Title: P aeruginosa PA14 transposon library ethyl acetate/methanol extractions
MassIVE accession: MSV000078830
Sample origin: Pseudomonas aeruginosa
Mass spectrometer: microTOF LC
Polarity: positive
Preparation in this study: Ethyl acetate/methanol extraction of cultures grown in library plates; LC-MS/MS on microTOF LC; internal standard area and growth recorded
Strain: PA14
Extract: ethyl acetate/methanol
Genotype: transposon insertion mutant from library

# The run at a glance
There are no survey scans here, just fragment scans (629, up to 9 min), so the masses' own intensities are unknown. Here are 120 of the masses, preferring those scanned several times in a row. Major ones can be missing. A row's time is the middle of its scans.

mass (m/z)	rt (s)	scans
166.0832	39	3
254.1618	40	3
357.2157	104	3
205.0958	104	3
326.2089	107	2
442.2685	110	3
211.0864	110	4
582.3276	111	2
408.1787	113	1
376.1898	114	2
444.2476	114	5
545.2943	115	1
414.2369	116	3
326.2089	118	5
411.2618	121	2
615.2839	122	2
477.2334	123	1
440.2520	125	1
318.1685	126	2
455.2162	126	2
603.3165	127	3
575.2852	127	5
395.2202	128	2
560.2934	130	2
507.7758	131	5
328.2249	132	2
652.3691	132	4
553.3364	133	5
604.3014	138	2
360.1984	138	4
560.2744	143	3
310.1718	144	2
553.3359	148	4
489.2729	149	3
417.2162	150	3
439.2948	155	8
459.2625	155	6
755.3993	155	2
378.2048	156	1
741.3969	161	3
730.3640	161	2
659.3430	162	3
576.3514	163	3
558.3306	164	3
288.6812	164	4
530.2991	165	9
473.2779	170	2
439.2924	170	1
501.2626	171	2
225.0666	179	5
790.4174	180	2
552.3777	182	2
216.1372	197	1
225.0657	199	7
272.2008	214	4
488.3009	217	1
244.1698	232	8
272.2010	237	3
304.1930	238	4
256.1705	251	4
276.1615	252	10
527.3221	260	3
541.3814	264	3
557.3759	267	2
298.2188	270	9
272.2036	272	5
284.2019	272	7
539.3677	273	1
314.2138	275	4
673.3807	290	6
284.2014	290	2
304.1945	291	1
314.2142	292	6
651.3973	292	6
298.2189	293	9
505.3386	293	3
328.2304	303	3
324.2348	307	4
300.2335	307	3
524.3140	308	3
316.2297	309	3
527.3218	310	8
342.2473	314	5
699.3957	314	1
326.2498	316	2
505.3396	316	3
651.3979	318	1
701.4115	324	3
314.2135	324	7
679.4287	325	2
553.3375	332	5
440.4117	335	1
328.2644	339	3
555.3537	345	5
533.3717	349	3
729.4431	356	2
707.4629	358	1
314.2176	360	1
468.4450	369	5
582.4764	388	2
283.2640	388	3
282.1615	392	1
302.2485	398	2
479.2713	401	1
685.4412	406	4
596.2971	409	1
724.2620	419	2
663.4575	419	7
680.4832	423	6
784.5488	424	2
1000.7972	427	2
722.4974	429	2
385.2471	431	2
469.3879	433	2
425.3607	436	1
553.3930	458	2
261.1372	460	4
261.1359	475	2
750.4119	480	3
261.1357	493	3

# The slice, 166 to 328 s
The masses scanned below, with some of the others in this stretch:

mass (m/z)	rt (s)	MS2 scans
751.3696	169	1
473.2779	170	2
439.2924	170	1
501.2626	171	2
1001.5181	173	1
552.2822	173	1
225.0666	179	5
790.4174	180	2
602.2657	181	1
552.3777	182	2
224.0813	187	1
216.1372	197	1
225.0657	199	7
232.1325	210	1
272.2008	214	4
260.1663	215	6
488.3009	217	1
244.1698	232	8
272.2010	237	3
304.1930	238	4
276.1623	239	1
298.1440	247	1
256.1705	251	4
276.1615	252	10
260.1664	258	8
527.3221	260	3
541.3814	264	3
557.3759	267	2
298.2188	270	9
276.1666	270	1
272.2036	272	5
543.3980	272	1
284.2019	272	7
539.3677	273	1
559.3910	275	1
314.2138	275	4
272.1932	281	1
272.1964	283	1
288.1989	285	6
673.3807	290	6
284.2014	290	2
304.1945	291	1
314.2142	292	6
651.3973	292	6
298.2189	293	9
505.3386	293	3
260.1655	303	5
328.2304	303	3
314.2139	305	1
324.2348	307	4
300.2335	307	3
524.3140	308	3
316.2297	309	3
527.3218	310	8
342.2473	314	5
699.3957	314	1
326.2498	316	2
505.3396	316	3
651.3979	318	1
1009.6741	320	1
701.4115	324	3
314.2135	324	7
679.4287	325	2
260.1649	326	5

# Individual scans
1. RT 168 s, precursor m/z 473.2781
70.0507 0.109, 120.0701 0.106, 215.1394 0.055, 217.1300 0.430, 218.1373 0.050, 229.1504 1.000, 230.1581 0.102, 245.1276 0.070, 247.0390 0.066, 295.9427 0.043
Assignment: Composition C25H37N4O5+; not identified further. This scan alone may not settle the call. Much of the strong signal is not assigned to this ion.

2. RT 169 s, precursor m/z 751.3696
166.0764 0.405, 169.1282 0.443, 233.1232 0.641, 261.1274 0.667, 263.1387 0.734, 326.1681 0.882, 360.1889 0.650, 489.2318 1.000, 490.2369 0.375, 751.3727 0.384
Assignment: Ion formula probably C38H51N6O10+. This scan alone may not settle the call. Confidence 0.66.
Chance of each structure for C38H50N6O10 [M+H]+:
- CC(C)C(NC(=O)C1CCCN1C(=O)C(N)Cc1ccc(O)cc1)C(=O)NC(CCC(=O)O)C(=O)N1CCCC1C(=O)NC(Cc1ccccc1)C(=O)O, p=0.49
- other, p=0.51
Peak formulas, by exact mass:
- m/z 751.3727 C38H51N6O10+ precursor
- m/z 263.1387 C14H19N2O3+
- m/z 233.1232 C8H17N4O4+

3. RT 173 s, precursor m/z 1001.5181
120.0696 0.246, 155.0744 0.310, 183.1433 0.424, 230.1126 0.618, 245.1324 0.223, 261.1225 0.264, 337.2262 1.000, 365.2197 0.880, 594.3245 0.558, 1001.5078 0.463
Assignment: Ion formula probably C50H69N10O12+. This scan alone may not settle the call. Confidence 0.79.
Chance of each structure for C50H68N10O12 [M+H]+:
- CCC(C)C(NC(=O)C1CCCN1C(=O)CNC(=O)C1CCCN1C(=O)C(Cc1ccccc1)NC(=O)C1CCCN1C(=O)C(N)Cc1ccc(O)cc1)C(=O)N1CCCC1C(=O)NC(CC(N)=O)C(=O)O, p=0.22
- other, p=0.78

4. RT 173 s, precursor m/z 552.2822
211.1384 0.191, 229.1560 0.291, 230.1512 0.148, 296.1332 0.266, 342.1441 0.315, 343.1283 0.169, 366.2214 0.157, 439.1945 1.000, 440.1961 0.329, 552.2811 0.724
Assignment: Ion C27H39N5NaO6+, likely [M+Na]+ of C27H39N5O6; structure open. This scan alone may not settle the call. Confidence 0.82.
Chance of each structure for C27H39N5O6 [M+Na]+:
- CC(C)CC(NC(=O)C1CCCN1C(=O)C(Cc1ccccc1)NC(=O)C1CCCN1C(=O)CN)C(=O)O, p=0.05
- CCC(C)C(NC(=O)C1CCCN1C(=O)C(Cc1ccccc1)NC(=O)C1CCCN1C(=O)CN)C(=O)O, p=0.04
- CCC(C)C(NC(=O)C1CCCN1C(=O)C(Cc1ccccc1)NC(=O)CNC(=O)C1CCCN1)C(=O)O (in silico), p=0.04
- other, p=0.87
Peak formulas, by exact mass:
- m/z 552.2811 C27H39N5NaO6+ precursor
- m/z 211.1384 C6H19N4O4+

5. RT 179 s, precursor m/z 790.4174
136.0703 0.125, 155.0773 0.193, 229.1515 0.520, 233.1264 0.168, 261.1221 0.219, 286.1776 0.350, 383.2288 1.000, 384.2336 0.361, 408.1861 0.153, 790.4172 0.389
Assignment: [M+H]+ of C41H55N7O9; a weak lead is CCC(C)C(NC(=O)C1CCCN1C(=O)CNC(=O)C1CCCN1C(=O)C(Cc1ccccc1)NC(=O)C1CCCN1C(=O)C(N)Cc1ccc(O)cc1)C(=O)O or something close to it. Confidence 0.69.

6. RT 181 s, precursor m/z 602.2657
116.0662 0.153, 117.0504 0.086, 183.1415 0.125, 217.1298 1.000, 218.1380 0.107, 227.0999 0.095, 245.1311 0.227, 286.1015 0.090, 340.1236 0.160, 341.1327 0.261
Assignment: Ion C29H40N5O7S+, likely [M+H]+ of C29H39N5O7S; structure open. This scan alone may not settle the call. Confidence 0.90.
Chance of each structure for C29H39N5O7S [M+H]+:
- CSCCC(NC(=O)C1CCC(=O)N1)C(=O)N1CCCC1C(=O)NC(Cc1ccccc1)C(=O)N1CCCC1C(=O)O (in silico), p=0.18
- other, p=0.82
Peak formulas, by exact mass:
- m/z 217.1298 C8H17N4O3+

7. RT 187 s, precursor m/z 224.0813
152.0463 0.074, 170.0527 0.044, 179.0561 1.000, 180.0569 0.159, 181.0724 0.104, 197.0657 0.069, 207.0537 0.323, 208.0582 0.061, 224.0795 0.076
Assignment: Ion formula probably C13H10N3O+. This scan alone may not settle the call. Much of the strong signal is not assigned to this ion.

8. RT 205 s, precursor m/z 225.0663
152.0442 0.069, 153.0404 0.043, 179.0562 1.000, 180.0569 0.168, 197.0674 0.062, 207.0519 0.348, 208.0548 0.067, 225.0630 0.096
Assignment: Best structure, with high confidence: phenazine-1-carboxylic acid, O=C(O)c1cccc2nc3ccccc3nc12 (C13H8N2O2, [M+H]+). Much of the strong signal is not assigned to this ion.

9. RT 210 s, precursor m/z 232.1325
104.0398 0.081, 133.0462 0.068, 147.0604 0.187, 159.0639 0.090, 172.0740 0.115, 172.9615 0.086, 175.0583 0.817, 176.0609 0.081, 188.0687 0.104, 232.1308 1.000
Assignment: Ion formula probably C14H18NO2+. This scan alone may not settle the call.

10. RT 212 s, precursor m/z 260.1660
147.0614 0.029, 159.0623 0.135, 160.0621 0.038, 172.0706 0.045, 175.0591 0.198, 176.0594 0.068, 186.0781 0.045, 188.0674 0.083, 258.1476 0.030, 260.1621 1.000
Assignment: Ion formula probably C16H22NO2+.

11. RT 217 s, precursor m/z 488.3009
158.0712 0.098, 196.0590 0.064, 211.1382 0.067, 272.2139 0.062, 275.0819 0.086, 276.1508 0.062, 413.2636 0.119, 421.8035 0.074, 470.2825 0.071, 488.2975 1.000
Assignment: [M+Na]+ of C26H43NO6; a weak lead is glycocholic acid, CC(CCC(=O)NCC(=O)O)C1CCC2C3C(O)CC4CC(O)CCC4(C)C3CC(O)C12C or something close to it. This scan alone may not settle the call. Confidence 0.57.
Peak formulas, by exact mass:
- m/z 488.2975 C26H43NNaO6+ precursor
- m/z 470.2825 C26H41NNaO5+
- m/z 413.2636 C24H38NaO4+

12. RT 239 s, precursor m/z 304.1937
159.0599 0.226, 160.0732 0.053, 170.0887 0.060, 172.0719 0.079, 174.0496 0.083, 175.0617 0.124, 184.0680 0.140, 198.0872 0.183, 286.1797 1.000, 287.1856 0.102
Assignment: Ion formula probably C18H26NO3+. This scan alone may not settle the call. Confidence 0.85.
Peak formulas, by exact mass:
- m/z 286.1797 C18H24NO2+

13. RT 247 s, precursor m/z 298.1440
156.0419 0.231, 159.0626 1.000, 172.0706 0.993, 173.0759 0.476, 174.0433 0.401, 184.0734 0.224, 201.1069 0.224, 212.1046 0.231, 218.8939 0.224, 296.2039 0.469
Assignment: Ion formula probably C18H20NO3+. This scan alone may not settle the call. Much of the strong signal is not assigned to this ion.

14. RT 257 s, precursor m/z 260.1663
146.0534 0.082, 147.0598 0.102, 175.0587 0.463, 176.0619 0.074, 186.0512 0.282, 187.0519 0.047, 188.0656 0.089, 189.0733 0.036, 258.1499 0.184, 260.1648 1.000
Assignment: Ion formula probably C16H22NO2+. This scan alone may not settle the call.

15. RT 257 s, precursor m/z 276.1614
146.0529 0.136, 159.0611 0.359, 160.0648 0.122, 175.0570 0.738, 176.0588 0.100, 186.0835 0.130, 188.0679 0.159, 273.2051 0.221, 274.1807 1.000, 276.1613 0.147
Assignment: Ion formula probably C16H22NO3+. This scan alone may not settle the call. Much of the strong signal is not assigned to this ion.

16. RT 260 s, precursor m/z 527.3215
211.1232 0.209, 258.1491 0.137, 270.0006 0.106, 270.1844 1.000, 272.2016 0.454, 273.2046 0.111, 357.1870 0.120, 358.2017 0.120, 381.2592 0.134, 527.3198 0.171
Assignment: [M+Na]+ of C26H48O9; a weak lead is Rha-C10-C10, CCCCCCCC(CC(=O)O)OC(=O)CC(CCCCCCC)OC1OC(C)C(O)C(O)C1O or something close to it. This scan alone may not settle the call. Confidence 0.62.
Peak formulas, by exact mass:
- m/z 527.3198 C26H48NaO9+ precursor
- m/z 381.2592 C20H38NaO5+

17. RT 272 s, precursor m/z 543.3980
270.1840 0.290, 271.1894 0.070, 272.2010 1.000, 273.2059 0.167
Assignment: Ion formula probably C36H51N2O2+. Confidence 0.76.
Peak formulas, by exact mass:
- m/z 272.2010 C18H26NO+
- m/z 270.1840 C18H24NO+

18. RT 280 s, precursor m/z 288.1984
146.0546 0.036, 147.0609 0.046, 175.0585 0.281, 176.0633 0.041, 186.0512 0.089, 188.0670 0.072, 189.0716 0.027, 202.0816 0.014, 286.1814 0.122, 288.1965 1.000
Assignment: Probably not a sample metabolite as such: calcium adduct ion, CaC17H30N+. Confidence 0.56.

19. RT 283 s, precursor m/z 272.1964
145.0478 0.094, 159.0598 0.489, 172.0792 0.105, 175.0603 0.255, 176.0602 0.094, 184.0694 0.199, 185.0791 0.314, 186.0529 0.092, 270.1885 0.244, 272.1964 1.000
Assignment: Probably not a sample metabolite as such: magnesium adduct ion, MgC13H27N3Na+. This scan alone may not settle the call. Confidence 0.66.

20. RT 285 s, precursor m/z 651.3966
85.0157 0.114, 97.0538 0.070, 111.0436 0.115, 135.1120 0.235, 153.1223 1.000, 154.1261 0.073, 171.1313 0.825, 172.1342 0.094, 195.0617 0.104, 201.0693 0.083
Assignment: Composition C32H59O13+; not identified further. This scan alone may not settle the call. Much of the strong signal is not assigned to this ion.

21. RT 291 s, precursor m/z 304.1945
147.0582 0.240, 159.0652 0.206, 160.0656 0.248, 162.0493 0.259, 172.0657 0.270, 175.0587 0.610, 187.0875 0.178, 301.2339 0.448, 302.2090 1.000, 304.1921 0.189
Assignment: Ion formula probably C18H26NO3+. This scan alone may not settle the call. Much of the strong signal is not assigned to this ion.

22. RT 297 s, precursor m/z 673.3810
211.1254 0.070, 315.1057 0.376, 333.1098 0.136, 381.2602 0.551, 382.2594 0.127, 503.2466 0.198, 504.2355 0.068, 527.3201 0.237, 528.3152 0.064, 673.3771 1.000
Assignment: [M+Na]+ of C32H58O13; a weak lead is Rha-Rha-C10-C10, CCCCCCCC(CC(=O)O)OC(=O)CC(CCCCCCC)OC1OC(C)C(O)C(O)C1OC1OC(C)C(O)C(O)C1O or something close to it. Confidence 0.62. Likely class: Fatty Acyls.

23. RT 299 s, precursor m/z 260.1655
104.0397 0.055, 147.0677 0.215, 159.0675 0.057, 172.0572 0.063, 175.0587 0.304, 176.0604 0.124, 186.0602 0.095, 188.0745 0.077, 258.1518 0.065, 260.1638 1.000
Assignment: Ion formula probably C16H22NO2+.

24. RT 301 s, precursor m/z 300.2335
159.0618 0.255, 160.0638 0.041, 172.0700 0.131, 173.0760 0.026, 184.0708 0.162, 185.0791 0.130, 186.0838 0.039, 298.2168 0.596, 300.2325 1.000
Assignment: Ion formula probably C20H30NO+. This scan alone may not settle the call.

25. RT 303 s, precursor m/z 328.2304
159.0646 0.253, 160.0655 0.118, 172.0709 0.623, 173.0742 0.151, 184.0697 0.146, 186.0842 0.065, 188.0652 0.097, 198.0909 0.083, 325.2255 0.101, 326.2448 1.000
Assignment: Ion formula probably C21H30NO2+. This scan alone may not settle the call. Much of the strong signal is not assigned to this ion.

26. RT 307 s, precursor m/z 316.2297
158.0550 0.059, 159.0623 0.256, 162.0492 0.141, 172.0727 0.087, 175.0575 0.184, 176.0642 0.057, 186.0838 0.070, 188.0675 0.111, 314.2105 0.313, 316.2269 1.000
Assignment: Ion formula probably C20H30NO2+. This scan alone may not settle the call.

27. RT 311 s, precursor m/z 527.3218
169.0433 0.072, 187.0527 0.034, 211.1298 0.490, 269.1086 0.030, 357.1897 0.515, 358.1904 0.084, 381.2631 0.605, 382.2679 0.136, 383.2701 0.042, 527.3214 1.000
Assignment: Likely Rha-C10-C10, CCCCCCCC(CC(=O)O)OC(=O)CC(CCCCCCC)OC1OC(C)C(O)C(O)C1O or a close isomer (C26H48O9, [M+Na]+). Confidence 0.79. Likely class: Fatty Acyls.
Peak formulas, by exact mass:
- m/z 527.3214 C26H48NaO9+ precursor
- m/z 211.1298 C10H20NaO3+

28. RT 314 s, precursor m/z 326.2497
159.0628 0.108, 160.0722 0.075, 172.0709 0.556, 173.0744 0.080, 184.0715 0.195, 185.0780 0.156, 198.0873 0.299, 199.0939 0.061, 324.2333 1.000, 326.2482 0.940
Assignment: Ion formula probably C22H32NO+. This scan alone may not settle the call.

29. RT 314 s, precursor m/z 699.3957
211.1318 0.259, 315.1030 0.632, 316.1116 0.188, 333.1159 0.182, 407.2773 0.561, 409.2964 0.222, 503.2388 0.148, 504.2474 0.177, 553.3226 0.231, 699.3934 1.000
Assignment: Ion C34H60NaO13+, likely [M+Na]+ of C34H60O13; structure open. Confidence 0.85. Likely class: Fatty Acyls. This scan alone may not settle the call.
Chance of each structure for C34H60O13 [M+Na]+:
- CCCCCCCC=CC(CC(=O)O)OC(=O)CC(CCCCCCC)OC1OC(C)C(O)C(O)C1OC1OC(C)C(O)C(O)C1O (in silico), p=0.10
- other, p=0.90

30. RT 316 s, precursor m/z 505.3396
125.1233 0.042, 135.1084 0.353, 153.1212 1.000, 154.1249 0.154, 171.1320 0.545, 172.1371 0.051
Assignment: Composition C26H49O9+; not identified further. This scan alone may not settle the call. Much of the strong signal is not assigned to this ion.

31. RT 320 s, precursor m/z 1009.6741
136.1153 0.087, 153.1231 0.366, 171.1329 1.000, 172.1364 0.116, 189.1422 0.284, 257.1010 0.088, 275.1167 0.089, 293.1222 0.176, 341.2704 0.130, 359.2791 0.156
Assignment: Composition C52H97O18+; not identified further. This ion alone may not settle the call. Much of the strong signal is not assigned to this ion.

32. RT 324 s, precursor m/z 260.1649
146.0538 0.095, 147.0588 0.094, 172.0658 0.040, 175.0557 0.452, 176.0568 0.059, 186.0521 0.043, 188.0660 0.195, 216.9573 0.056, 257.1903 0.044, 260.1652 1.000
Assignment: Ion formula probably C16H22NO2+. This scan alone may not settle the call.

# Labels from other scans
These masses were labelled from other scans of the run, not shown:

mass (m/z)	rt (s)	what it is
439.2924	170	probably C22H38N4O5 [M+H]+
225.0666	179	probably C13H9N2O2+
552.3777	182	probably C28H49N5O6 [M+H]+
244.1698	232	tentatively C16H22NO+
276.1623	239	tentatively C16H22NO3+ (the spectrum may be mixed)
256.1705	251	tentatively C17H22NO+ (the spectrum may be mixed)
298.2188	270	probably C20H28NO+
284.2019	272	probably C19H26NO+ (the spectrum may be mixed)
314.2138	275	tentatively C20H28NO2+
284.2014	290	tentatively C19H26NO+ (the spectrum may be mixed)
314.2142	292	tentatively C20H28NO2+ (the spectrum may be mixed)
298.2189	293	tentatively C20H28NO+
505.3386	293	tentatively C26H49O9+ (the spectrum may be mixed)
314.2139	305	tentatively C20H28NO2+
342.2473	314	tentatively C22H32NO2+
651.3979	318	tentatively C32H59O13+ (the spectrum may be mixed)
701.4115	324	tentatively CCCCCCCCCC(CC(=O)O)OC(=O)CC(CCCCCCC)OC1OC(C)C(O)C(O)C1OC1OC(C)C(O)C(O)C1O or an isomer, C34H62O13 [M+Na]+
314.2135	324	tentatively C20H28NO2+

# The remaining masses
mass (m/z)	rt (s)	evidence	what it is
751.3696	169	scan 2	tentatively C38H51N6O10+
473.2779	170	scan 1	probably C25H37N4O5+ (the spectrum may be mixed)
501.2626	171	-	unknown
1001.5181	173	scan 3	tentatively C50H69N10O12+
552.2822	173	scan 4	probably C27H39N5O6 [M+Na]+
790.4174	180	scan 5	tentatively CCC(C)C(NC(=O)C1CCCN1C(=O)CNC(=O)C1CCCN1C(=O)C(Cc1ccccc1)NC(=O)C1CCCN1C(=O)C(N)Cc1ccc(O)cc1)C(=O)O or an isomer, C41H55N7O9 [M+H]+
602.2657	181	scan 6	probably C29H39N5O7S [M+H]+
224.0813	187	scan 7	tentatively C13H10N3O+ (the spectrum may be mixed)
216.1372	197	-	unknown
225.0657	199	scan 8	likely phenazine-1-carboxylic acid, C13H8N2O2 [M+H]+ (the spectrum may be mixed)
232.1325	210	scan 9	tentatively C14H18NO2+
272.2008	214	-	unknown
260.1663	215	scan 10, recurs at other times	tentatively C16H22NO2+ (perhaps background, or a peak's tail)
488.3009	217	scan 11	tentatively glycocholic acid or an isomer, C26H43NO6 [M+Na]+
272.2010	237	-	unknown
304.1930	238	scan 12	tentatively C18H26NO3+
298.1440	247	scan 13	tentatively C18H20NO3+ (the spectrum may be mixed)
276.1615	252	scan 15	tentatively C16H22NO3+ (the spectrum may be mixed)
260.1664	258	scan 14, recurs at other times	tentatively C16H22NO2+ (perhaps background, or a peak's tail)
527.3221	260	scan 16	tentatively Rha-C10-C10 or an isomer, C26H48O9 [M+Na]+
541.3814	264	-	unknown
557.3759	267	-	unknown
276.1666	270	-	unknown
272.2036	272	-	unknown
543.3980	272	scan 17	tentatively C36H51N2O2+
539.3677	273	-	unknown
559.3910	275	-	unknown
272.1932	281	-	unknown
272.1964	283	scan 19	probably a magnesium adduct ion
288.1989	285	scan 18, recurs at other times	probably a calcium adduct ion (perhaps background, or a peak's tail)
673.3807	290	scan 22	tentatively Rha-Rha-C10-C10 or an isomer, C32H58O13 [M+Na]+
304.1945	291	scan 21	tentatively C18H26NO3+ (the spectrum may be mixed)
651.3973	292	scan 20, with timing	probably [M+H]+ of the molecule that gives 673.3807 (tentatively Rha-Rha-C10-C10 or an isomer)
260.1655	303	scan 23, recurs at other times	tentatively C16H22NO2+ (perhaps background, or a peak's tail)
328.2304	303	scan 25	tentatively C21H30NO2+ (the spectrum may be mixed)
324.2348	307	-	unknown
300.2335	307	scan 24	tentatively C20H30NO+
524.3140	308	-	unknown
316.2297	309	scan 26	tentatively C20H30NO2+
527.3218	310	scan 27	likely Rha-C10-C10 or an isomer, C26H48O9 [M+Na]+
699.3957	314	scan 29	probably C34H60O13 [M+Na]+
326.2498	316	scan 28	tentatively C22H32NO+
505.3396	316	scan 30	probably C26H49O9+ (the spectrum may be mixed)
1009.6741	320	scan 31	probably C52H97O18+ (the spectrum may be mixed)
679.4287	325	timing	probably [M+H]+ of the molecule that gives 701.4115 (C34H62O13)
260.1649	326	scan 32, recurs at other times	tentatively C16H22NO2+ (perhaps background, or a peak's tail)

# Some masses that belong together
- At 290 s, 2 masses probably come from one molecule, tentatively Rha-Rha-C10-C10 or an isomer (C32H58O13): 673.3807 [M+Na]+ and 651.3973 [M+H]+.
- At 324 s, 2 masses probably come from one molecule, tentatively CCCCCCCCCC(CC(=O)O)OC(=O)CC(CCCCCCC)OC1OC(C)C(O)C(O)C1OC1OC(C)C(O)C(O)C1O or an isomer (C34H62O13): 701.4115 [M+Na]+ and 679.4287 [M+H]+.